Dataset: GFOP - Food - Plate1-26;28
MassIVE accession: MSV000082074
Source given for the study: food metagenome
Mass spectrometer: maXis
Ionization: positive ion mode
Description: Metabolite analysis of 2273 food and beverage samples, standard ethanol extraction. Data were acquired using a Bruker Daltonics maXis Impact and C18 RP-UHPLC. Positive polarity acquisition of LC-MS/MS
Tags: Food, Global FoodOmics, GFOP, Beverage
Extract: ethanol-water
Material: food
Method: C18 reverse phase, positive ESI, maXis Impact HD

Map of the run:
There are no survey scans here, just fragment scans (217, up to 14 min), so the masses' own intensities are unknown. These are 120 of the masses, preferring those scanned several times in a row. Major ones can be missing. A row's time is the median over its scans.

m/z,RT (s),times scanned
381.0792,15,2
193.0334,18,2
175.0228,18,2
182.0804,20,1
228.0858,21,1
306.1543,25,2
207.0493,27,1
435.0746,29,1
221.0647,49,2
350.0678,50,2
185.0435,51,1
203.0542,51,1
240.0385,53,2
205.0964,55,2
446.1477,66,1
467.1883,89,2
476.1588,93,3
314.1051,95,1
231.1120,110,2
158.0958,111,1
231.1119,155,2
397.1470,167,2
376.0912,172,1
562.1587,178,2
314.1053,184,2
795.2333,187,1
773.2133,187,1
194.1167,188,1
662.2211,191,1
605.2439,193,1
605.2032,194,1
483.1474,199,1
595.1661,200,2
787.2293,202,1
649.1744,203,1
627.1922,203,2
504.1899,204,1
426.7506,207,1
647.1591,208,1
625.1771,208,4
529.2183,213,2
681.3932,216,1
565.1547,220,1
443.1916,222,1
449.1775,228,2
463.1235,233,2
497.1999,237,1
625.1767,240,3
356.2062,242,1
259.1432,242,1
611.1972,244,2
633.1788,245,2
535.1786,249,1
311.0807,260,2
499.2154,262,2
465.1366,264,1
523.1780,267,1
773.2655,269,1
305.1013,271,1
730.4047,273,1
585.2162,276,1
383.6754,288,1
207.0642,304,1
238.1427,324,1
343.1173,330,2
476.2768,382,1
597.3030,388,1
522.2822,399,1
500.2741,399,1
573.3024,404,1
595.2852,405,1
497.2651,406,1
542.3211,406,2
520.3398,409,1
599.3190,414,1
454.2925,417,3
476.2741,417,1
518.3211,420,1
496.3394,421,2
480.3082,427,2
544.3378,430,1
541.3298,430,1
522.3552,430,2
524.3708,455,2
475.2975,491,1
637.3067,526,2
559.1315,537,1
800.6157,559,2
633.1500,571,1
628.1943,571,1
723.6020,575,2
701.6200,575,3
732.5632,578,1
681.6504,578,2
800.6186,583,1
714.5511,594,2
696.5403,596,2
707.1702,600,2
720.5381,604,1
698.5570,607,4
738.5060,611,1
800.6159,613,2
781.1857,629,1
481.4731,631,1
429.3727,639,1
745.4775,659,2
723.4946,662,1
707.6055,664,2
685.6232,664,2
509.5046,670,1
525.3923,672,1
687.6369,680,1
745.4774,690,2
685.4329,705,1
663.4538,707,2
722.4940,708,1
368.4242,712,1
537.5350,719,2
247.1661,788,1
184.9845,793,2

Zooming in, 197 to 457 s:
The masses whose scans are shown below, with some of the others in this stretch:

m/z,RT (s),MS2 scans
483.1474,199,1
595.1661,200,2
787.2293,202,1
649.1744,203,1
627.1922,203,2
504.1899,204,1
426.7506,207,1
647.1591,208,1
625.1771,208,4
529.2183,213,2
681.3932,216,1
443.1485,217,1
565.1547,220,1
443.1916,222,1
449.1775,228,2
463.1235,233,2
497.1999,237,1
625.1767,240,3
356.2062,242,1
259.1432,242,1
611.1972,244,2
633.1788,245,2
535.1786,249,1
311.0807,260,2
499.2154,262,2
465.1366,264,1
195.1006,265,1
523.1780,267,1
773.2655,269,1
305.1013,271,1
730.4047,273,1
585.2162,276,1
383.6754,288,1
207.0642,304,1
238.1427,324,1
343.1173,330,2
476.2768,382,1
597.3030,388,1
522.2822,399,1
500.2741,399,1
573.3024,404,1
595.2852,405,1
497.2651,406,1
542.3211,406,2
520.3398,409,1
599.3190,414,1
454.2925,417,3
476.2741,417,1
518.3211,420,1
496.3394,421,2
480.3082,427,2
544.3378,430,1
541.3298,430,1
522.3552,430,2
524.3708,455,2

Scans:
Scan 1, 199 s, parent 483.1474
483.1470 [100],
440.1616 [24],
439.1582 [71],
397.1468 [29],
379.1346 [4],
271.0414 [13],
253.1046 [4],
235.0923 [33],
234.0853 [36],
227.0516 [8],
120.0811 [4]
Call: Likely formula C20H28O12 ([M+Na]+, ion C20H28NaO12+).
Peak formulas, by exact mass: 483.1470 = precursor | 439.1582 = C19H28NaO10+ (loss of CO2) | 271.0414 = C9H12NaO8+ | 235.0923 = C11H16NaO4+ | 234.0853 = C11H15NaO4+• | 227.0516 = C8H12NaO6+
Structure candidates for C20H28O12 [M+Na]+, most likely first: COc1cc(CCCO)cc(OC)c1OC1OC(COC(=O)CC(=O)O)C(O)C(O)C1O (in silico), p=0.15 | none of these, p=0.85

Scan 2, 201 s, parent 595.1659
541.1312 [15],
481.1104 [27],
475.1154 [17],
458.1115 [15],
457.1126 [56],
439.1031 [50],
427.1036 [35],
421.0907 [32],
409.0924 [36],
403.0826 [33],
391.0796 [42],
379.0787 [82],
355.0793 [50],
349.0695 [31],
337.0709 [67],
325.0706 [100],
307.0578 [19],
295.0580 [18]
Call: Level 2: Vicenin 2 | C27H30O15 | [M+H]+ | O=c1cc(-c2ccc(O)cc2)oc2c(C3OC(CO)C(O)C(O)C3O)c(O)c(C3OC(CO)C(O)C(O)C3O)c(O)c12 The spectrum does not separate it from 5,7-dihydroxy-3-(4-hydroxyphenyl)-6,8-bis[3,4,5-trihydroxy-6-(hydroxymethyl)oxan-2-yl]chromen-4-one (O=c1c(-c2ccc(O)cc2)coc2c(C3OC(CO)C(O)C(O)C3O)c(O)c(C3OC(CO)C(O)C(O)C3O)c(O)c12). Belongs to Phenylpropanoids and polyketides / Flavonoids.
Peak formulas, by exact mass: 541.1312 = C27H25O12+ (loss of 3 H2O) | 481.1104 = C25H21O10+ | 457.1126 = C23H21O10+ | 439.1031 = C16H23O14+ | 427.1036 = C15H23O14+ | 403.0826 = C16H19O12+ | 355.0793 = C19H15O7+ | 337.0709 = C19H13O6+ | 325.0706 = C18H13O6+ | 307.0578 = C18H11O5+ | 295.0580 = C17H11O5+

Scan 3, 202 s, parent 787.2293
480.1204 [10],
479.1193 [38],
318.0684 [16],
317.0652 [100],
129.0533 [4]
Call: The ion is C34H43O21+. Class: Flavonoids.
Peak formulas, by exact mass: 317.0652 = C16H13O7+
Structure candidates, most likely first: COc1cc(-c2oc3cc(OC4OC(COC5OC(C)C(O)C(O)C5O)C(O)C(O)C4O)cc(O)c3c(=O)c2OC2OC(CO)C(O)C(O)C2O)ccc1O as [M+H]+, p=0.12 | COc1cc(-c2oc3cc(OC4OC(CO)C(O)C(O)C4O)cc(O)c3c(=O)c2OC2OC(COC3OC(C)C(O)C(O)C3O)C(O)C(O)C2O)ccc1O as [M+H]+, p=0.08 | COc1ccc(-c2oc3cc(OC4OC(CO)C(O)C(O)C4O)cc(O)c3c(=O)c2OC2OC(COC3OC(C)C(O)C(O)C3O)C(O)C(O)C2O)cc1O as [M+H]+, p=0.07 | COc1cc(-c2[o+]c3cc(O)cc(OC4OC(CO)C(O)C(O)C4O)c3cc2OC2OC(COC3OC(C)C(O)C(O)C3O)C(O)C(O)C2O)cc(O)c1O as [M]+, p=0.07 | none of these, p=0.66

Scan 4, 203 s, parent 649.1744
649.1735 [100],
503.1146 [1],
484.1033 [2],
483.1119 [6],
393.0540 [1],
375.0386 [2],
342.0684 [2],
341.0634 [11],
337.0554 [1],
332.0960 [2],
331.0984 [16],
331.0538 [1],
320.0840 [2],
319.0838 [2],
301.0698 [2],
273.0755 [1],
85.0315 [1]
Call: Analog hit: Diosmin | COc1ccc(-c2cc(=O)c3c(O)cc(OC4OC(COC5OC(C)C(O)C(O)C5O)C(O)C(O)C4O)cc3o2)cc1O | [M+Na]+ | delta +18.0106 | +H2O. That gives C28H34NaO16+. The scaffold is a hypothesis.
Peak formulas, by exact mass: 649.1735 = precursor | 503.1146 = C22H24NaO12+ | 337.0554 = C15H13O9+ | 331.0984 = C12H20NaO9+

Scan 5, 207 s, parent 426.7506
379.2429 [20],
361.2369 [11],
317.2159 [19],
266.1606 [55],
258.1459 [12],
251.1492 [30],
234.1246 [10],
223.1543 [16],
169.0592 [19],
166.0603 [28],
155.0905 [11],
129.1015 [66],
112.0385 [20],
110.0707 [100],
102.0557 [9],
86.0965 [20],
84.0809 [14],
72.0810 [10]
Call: By mass alone: 112.0385 C5H6NO2+, 86.0965 C5H12N+, 84.0809 C5H10N+, 72.0810 C4H10N+. Possible markers: 86.0965 (leucine or isoleucine immonium).

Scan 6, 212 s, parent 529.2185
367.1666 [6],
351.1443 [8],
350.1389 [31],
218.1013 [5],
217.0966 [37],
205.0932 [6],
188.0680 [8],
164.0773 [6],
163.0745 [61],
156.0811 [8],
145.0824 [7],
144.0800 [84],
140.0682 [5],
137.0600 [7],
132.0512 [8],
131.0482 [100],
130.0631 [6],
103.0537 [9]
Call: By mass alone: 156.0811 C11H10N+, 144.0800 C10H10N+, 137.0600 C8H9O2+, 103.0537 C8H7+. Formula candidates: C27H33N2O9+, score 0.32.

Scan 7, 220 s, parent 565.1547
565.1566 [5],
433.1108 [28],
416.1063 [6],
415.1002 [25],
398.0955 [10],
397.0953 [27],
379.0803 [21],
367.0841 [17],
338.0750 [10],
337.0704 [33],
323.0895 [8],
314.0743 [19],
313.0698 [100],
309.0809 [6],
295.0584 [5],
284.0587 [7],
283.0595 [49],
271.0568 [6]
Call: Likely formula C26H28O14 ([M+H]+, ion C26H29O14+).
Peak formulas, by exact mass: 565.1566 = precursor | 433.1108 = C21H21O10+ | 415.1002 = C21H19O9+ | 398.0955 = C21H18O8+• | 397.0953 = C14H21O13+ | 367.0841 = C13H19O12+ | 337.0704 = C19H13O6+ | 323.0895 = C19H15O5+ | 313.0698 = C17H13O6+ | 309.0809 = C11H17O10+ | 295.0584 = C17H11O5+ | 283.0595 = C16H11O5+
Structure candidates for C26H28O14 [M+H]+, most likely first: O=c1cc(-c2ccc(O)cc2)oc2c(C3OC(CO)C(O)C(O)C3OC3OCC(O)C(O)C3O)c(O)cc(O)c12, p=0.34 | Isovitexin 2''-O-arabinoside, O=c1cc(-c2ccc(O)cc2)oc2cc(O)c(C3OC(CO)C(O)C(O)C3OC3OCC(O)C(O)C3O)c(O)c12, p=0.13 | none of these, p=0.53

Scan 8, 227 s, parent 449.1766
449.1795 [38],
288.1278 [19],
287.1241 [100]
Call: Likely formula C21H30O9 ([M+Na]+, ion C21H30NaO9+).
Peak formulas, by exact mass: 449.1795 = precursor | 287.1241 = C15H20NaO4+

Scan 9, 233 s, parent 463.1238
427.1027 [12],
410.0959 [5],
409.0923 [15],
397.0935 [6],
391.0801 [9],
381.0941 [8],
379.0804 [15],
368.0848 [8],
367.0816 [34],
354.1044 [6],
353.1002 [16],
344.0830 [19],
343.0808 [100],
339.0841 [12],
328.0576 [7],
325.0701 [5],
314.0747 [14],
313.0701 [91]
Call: The ion is C22H23O11+. Class: Flavonoids.
Peak formulas, by exact mass: 427.1027 = C22H19O9+ (loss of 2 H2O) | 409.0923 = C22H17O8+ (loss of 3 H2O) | 391.0801 = C22H15O7+ | 381.0941 = C21H17O7+ | 379.0804 = C21H15O7+ | 367.0816 = C20H15O7+ | 353.1002 = C20H17O6+ | 343.0808 = C18H15O7+ | 339.0841 = C19H15O6+ | 325.0701 = C18H13O6+ | 313.0701 = C17H13O6+

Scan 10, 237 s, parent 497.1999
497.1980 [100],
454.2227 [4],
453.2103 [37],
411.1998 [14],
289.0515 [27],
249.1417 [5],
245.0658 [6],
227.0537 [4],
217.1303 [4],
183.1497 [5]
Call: Likely formula C22H34O11 ([M+Na]+, ion C22H34NaO11+).
Peak formulas, by exact mass: 497.1980 = precursor | 453.2103 = C21H34NaO9+ (loss of CO2) | 289.0515 = C9H14NaO9+ | 245.0658 = C10H13O7+ | 227.0537 = C10H11O6+

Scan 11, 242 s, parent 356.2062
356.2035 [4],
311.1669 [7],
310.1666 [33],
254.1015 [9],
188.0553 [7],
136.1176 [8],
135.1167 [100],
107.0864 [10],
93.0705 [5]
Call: Tentative composition C18H30NO6+.
Peak formulas, by exact mass: 356.2035 = precursor | 254.1015 = C12H16NO5+ | 188.0553 = C7H10NO5+ | 135.1167 = C10H15+ | 93.0705 = C7H9+

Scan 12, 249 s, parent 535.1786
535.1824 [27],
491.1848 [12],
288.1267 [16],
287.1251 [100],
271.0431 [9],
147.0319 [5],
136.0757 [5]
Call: Likely formula C24H32O12 ([M+Na]+, ion C24H32NaO12+).
Peak formulas, by exact mass: 535.1824 = precursor | 491.1848 = C23H32NaO10+ (loss of CO2) | 271.0431 = C11H11O8+

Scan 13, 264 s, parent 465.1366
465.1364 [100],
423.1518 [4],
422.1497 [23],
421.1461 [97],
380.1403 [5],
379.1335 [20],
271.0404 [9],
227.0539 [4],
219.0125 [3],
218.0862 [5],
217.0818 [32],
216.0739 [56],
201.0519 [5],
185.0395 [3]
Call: Likely formula C20H26O11 ([M+Na]+, ion C20H26NaO11+).
Peak formulas, by exact mass: 465.1364 = precursor | 421.1461 = C19H26NaO9+ (loss of CO2) | 379.1335 = C17H24NaO8+ (loss of C3H2O3) | 271.0404 = C9H12NaO8+ | 217.0818 = C11H14NaO3+ | 216.0739 = C11H13NaO3+• | 201.0519 = C10H10NaO3+
Structure candidates for C20H26O11 [M+Na]+, most likely first: CC=Cc1cc(OC)c(OC2OC(COC(=O)CC(=O)O)C(O)C(O)C2O)c(OC)c1 (in silico), p=0.18 | none of these, p=0.82

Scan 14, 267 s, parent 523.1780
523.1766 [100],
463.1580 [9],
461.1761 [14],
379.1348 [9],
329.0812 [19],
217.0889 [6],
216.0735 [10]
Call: Likely formula C23H32O12 ([M+Na]+, ion C23H32NaO12+). Class: Saccharolipids.
Peak formulas, by exact mass: 523.1766 = precursor | 461.1761 = C22H30NaO9+ (loss of CH2O3) | 329.0812 = C12H18NaO9+ | 216.0735 = C11H13NaO3+•
Structure candidates for C23H32O12 [M+Na]+, most likely first: CC=Cc1cc(OC)c(OC2OC(COC(=O)CC(C)(O)CC(=O)O)C(O)C(O)C2O)c(OC)c1 (in silico), p=0.17 | none of these, p=0.83

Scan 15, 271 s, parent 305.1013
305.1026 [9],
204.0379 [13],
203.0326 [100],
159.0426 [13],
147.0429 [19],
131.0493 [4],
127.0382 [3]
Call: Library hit: Oxypeucedanin; C16H16O6; [M+H]+; CC(C)(O)C(O)COc1c2ccoc2cc2oc(=O)ccc12. Compound class: Coumarins and derivatives.
Peak formulas, by exact mass: 305.1026 = precursor | 203.0326 = C11H7O4+ | 159.0426 = C10H7O2+ | 147.0429 = C9H7O2+ | 131.0493 = C9H7O+

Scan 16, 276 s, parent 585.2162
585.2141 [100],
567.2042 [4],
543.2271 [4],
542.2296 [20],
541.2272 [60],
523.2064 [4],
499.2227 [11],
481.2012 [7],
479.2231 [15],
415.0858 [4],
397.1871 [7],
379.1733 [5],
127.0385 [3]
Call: The ion is C25H38NaO14+. A better scan would help confirm this.

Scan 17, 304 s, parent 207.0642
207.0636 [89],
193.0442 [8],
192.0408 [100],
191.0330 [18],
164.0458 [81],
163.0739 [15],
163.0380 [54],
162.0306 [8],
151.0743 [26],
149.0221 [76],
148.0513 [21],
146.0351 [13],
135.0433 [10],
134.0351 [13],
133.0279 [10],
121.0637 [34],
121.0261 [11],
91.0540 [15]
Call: [M+H]+ of Citropten (C11H10O4); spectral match. COc1cc(OC)c2ccc(=O)oc2c1. Class: Phenylpropanoids and polyketides / Coumarins and derivatives.
Peak formulas, by exact mass: 207.0636 = precursor | 192.0408 = C10H8O4+• | 191.0330 = C10H7O4+ (loss of CH4) | 164.0458 = C9H8O3+• | 163.0739 = C10H11O2+ (loss of CO2) | 163.0380 = C9H7O3+ (loss of C2H4O) | 151.0743 = C9H11O2+ (loss of C2O2) | 149.0221 = C8H5O3+ (loss of C3H6O) | 148.0513 = C9H8O2+• | 146.0351 = C9H6O2+• | 135.0433 = C8H7O2+ (loss of C3H4O2) | 134.0351 = C8H6O2+• | 133.0279 = C8H5O2+ (loss of C3H6O2) | 121.0637 = C8H9O+ (loss of C3H2O3)

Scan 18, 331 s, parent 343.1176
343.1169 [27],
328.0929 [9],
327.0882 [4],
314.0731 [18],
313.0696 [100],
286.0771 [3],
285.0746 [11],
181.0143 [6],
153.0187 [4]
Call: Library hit: 6-Demethoxytangeretin; C19H18O6; [M+H]+; COc1ccc(-c2cc(=O)c3c(OC)cc(OC)c(OC)c3o2)cc1. Class: Flavonoids.
Peak formulas, by exact mass: 343.1169 = precursor | 313.0696 = C17H13O6+ (loss of C2H6) | 285.0746 = C16H13O5+ (loss of C3H6O)

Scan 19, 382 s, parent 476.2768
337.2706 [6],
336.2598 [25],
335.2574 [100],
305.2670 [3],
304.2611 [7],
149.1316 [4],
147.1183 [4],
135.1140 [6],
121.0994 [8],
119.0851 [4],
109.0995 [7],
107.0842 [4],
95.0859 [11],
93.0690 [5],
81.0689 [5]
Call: Level 3: LPE 18:3 | C23H42NO7P | [M+H]+.
Peak formulas, by exact mass: 337.2706 = C21H37O3+ | 335.2574 = C21H35O3+ | 304.2611 = C20H34NO+ | 107.0842 = C8H11+ | 95.0859 = C7H11+ | 93.0690 = C7H9+ | 81.0689 = C6H9+

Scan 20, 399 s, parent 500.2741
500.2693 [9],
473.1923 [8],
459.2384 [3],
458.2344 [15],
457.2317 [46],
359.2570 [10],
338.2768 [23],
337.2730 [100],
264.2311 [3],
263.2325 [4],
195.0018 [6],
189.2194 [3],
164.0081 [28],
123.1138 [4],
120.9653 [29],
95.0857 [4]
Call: [M+Na]+ of LPE 18:2, C23H44NO7P.
Peak formulas, by exact mass: 500.2693 = precursor | 457.2317 = C21H39NaO7P+ (loss of C2H5N) | 337.2730 = C21H37O3+ | 195.0018 = C3H9NaO6P+ | 164.0081 = C2H8NNaO4P+

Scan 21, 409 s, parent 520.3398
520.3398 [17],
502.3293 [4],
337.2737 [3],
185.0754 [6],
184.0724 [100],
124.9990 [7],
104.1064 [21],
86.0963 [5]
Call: Fragments are those of a lysophosphatidylcholine. Mass fits LPC 18:2, C26H50NO7P, as [M+H]+.
Peak formulas, by exact mass: 520.3398 = precursor | 184.0724 = C5H15NO4P+ | 124.9990 = C2H6O4P+ | 104.1064 = C5H14NO+ | 86.0963 = C5H12N+

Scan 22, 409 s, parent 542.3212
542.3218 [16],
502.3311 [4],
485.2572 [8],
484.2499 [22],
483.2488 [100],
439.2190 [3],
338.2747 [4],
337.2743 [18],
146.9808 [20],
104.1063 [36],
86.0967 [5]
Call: Appears at about the same time as scan 21, and together they fit one molecule, C26H50NO7P, as [M+H]+ there and [M+Na]+ here. The ion is then C26H50NNaO7P+.
Peak formulas, by exact mass: 542.3218 = precursor | 483.2488 = C23H41NaO7P+ (loss of C3H9N) | 146.9808 = C2H5NaO4P+ | 104.1063 = C5H14NO+ | 86.0967 = C5H12N+

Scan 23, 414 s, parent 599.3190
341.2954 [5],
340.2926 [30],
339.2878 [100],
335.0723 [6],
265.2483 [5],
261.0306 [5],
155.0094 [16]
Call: Likely formula C27H51O12P ([M+H]+, ion C27H52O12P+). Class: Glycerophospholipids.
Peak formulas, by exact mass: 339.2878 = C21H39O3+ | 335.0723 = C9H20O11P+ | 155.0094 = C3H8O5P+

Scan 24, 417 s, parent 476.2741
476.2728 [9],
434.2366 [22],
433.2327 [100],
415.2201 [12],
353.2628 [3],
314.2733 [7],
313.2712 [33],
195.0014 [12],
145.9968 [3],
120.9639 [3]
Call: LPE 16:0, C21H44NO7P, [M+Na]+ (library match). (lysophosphatidylethanolamine).
Peak formulas, by exact mass: 476.2728 = precursor | 433.2327 = C19H39NaO7P+ (loss of C2H5N) | 415.2201 = C19H37NaO6P+ (loss of C2H7NO) | 353.2628 = C19H38NaO4+ | 313.2712 = C19H37O3+ | 195.0014 = C3H9NaO6P+ | 145.9968 = C2H6NNaO3P+

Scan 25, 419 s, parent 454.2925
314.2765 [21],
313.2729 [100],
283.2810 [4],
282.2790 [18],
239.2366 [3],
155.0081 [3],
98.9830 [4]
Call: Appears at about the same time as scan 24, and the two masses fit one molecule, C21H44NO7P, as [M+Na]+ there and [M+H]+ here. Lipid: LPE 16:0 (C21H44NO7P, [M+H]+).
Peak formulas, by exact mass: 313.2729 = C19H37O3+ | 282.2790 = C18H36NO+

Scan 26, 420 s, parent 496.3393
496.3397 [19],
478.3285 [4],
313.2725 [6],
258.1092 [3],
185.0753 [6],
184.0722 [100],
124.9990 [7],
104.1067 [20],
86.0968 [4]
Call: Level 3: LPC 16:0 | C24H50NO7P | [M+H]+.
Peak formulas, by exact mass: 496.3397 = precursor | 478.3285 = C24H49NO6P+ (loss of H2O) | 313.2725 = C19H37O3+ | 184.0722 = C5H15NO4P+ | 124.9990 = C2H6O4P+ | 104.1067 = C5H14NO+

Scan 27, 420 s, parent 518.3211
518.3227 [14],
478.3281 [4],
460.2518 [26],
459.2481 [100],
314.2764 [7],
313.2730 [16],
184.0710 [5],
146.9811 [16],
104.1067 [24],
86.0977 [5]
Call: Appears at about the same time as scan 26, and together they fit one molecule, C24H50NO7P, as [M+H]+ there and [M+Na]+ here. C24H50NO7P, [M+Na]+: LPC 16:0 or an isomer (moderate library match). Compound class: lysophosphatidylcholine.
Peak formulas, by exact mass: 518.3227 = precursor | 459.2481 = C21H41NaO7P+ (loss of C3H9N) | 313.2730 = C19H37O3+ | 146.9811 = C2H5NaO4P+ | 104.1067 = C5H14NO+

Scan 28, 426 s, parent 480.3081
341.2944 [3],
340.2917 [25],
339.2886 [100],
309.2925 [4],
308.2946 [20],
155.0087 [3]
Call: LPE 18:1, C23H46NO7P, [M+H]+; lysophosphatidylethanolamine by its class-specific fragments.
Peak formulas, by exact mass: 339.2886 = C21H39O3+ | 308.2946 = C20H38NO+

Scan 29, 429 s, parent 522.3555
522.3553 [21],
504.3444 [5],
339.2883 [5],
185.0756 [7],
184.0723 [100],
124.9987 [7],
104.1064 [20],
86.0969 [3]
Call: Level 3: LPC 18:1 | C26H52NO7P | [M+H]+.
Peak formulas, by exact mass: 522.3553 = precursor | 504.3444 = C26H51NO6P+ (loss of H2O) | 339.2883 = C21H39O3+ | 184.0723 = C5H15NO4P+ | 124.9987 = C2H6O4P+ | 104.1064 = C5H14NO+

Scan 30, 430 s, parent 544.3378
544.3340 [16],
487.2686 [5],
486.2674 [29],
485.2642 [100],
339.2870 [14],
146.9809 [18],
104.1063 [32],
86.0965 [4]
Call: Elutes with scan 29, and together they fit one molecule, C26H52NO7P, as [M+H]+ there and [M+Na]+ here. Tentative: LPC 18:1 (C26H52NO7P, [M+Na]+). Class: lysophosphatidylcholine.
Peak formulas, by exact mass: 544.3340 = precursor | 485.2642 = C23H43NaO7P+ (loss of C3H9N) | 146.9809 = C2H5NaO4P+ | 104.1063 = C5H14NO+ | 86.0965 = C5H12N+

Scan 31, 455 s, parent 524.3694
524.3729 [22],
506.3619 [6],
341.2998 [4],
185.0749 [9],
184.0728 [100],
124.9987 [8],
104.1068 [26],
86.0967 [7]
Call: LPC 18:0, C26H54NO7P, [M+H]+; lysophosphatidylcholine by its class-specific fragments.
Peak formulas, by exact mass: 524.3729 = precursor | 184.0728 = C5H15NO4P+ | 124.9987 = C2H6O4P+ | 104.1068 = C5H14NO+ | 86.0967 = C5H12N+

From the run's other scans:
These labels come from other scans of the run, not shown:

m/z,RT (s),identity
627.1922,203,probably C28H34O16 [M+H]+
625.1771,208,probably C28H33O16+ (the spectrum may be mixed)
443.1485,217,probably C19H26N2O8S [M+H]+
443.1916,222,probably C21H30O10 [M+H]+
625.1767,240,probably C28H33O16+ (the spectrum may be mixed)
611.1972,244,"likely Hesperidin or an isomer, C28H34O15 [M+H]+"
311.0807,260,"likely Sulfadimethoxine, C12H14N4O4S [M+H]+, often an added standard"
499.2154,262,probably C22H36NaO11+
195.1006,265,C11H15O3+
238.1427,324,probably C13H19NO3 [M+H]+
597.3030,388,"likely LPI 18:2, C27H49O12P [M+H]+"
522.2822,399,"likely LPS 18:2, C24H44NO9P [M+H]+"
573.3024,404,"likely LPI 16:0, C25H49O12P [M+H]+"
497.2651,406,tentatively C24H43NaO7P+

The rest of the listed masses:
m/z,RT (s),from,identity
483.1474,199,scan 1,probably C20H28O12 [M+Na]+
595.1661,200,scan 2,"putatively Vicenin 2 or an isomer, C27H30O15 [M+H]+"
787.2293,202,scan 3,C34H43O21+
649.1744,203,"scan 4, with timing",probably [M+Na]+ of the molecule that gives 627.1922 (C28H34O16)
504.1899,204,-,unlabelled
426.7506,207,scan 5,unlabelled
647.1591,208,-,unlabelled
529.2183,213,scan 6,unlabelled
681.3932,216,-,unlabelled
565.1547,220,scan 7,probably C26H28O14 [M+H]+
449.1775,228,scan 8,probably C21H30O9 [M+Na]+
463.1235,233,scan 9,C22H23O11+
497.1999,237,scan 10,probably C22H34O11 [M+Na]+
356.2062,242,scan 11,tentatively C18H30NO6+
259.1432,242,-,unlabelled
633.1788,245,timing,probably [M+Na]+ of the molecule that gives 611.1972 (likely Hesperidin or an isomer)
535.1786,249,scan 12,probably C24H32O12 [M+Na]+
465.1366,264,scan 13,probably C20H26O11 [M+Na]+
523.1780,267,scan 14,probably C23H32O12 [M+Na]+
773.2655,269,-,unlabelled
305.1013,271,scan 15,"putatively Oxypeucedanin, C16H16O6 [M+H]+"
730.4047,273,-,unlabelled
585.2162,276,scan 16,probably C25H38NaO14+
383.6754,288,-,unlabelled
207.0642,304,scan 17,"putatively Citropten, C11H10O4 [M+H]+"
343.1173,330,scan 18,"putatively 6-Demethoxytangeretin, C19H18O6 [M+H]+"
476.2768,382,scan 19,"LPE 18:3, C23H42NO7P [M+H]+"
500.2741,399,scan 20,"LPE 18:2, C23H44NO7P [M+Na]+"
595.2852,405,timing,probably [M+Na]+ of the molecule that gives 573.3024 (likely LPI 16:0)
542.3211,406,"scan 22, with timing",probably [M+Na]+ of the molecule that gives 520.3398 (LPC 18:2)
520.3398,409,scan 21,"LPC 18:2, C26H50NO7P [M+H]+"
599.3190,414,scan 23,probably C27H51O12P [M+H]+
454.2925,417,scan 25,"LPE 16:0, C21H44NO7P [M+H]+"
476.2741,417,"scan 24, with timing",probably [M+Na]+ of the molecule that gives 454.2925 (LPE 16:0)
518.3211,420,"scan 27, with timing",probably [M+Na]+ of the molecule that gives 496.3394 (LPC 16:0)
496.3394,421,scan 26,"LPC 16:0, C24H50NO7P [M+H]+"
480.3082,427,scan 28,"LPE 18:1, C23H46NO7P [M+H]+"
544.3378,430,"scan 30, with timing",probably [M+Na]+ of the molecule that gives 522.3552 (LPC 18:1)
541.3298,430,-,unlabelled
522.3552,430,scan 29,"LPC 18:1, C26H52NO7P [M+H]+"
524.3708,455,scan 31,"LPC 18:0, C26H54NO7P [M+H]+"

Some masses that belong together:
- At 203 s, 2 masses probably come from one molecule, C28H34O16: 627.1922 [M+H]+ and 649.1744 [M+Na]+.
- At 244 s, 2 masses probably come from one molecule, likely Hesperidin or an isomer (C28H34O15): 611.1972 [M+H]+ and 633.1788 [M+Na]+.
- At 404 s, 2 masses probably come from one molecule, likely LPI 16:0 (C25H49O12P): 573.3024 [M+H]+ and 595.2852 [M+Na]+.
- At 409 s, 2 masses probably come from one molecule, LPC 18:2 (C26H50NO7P): 520.3398 [M+H]+ and 542.3211 [M+Na]+.
- At 417 s, 2 masses probably come from one molecule, LPE 16:0 (C21H44NO7P): 454.2925 [M+H]+ and 476.2741 [M+Na]+.
- At 421 s, 2 masses probably come from one molecule, LPC 16:0 (C24H50NO7P): 496.3394 [M+H]+ and 518.3211 [M+Na]+.
- At 430 s, 2 masses probably come from one molecule, LPC 18:1 (C26H52NO7P): 522.3552 [M+H]+ and 544.3378 [M+Na]+.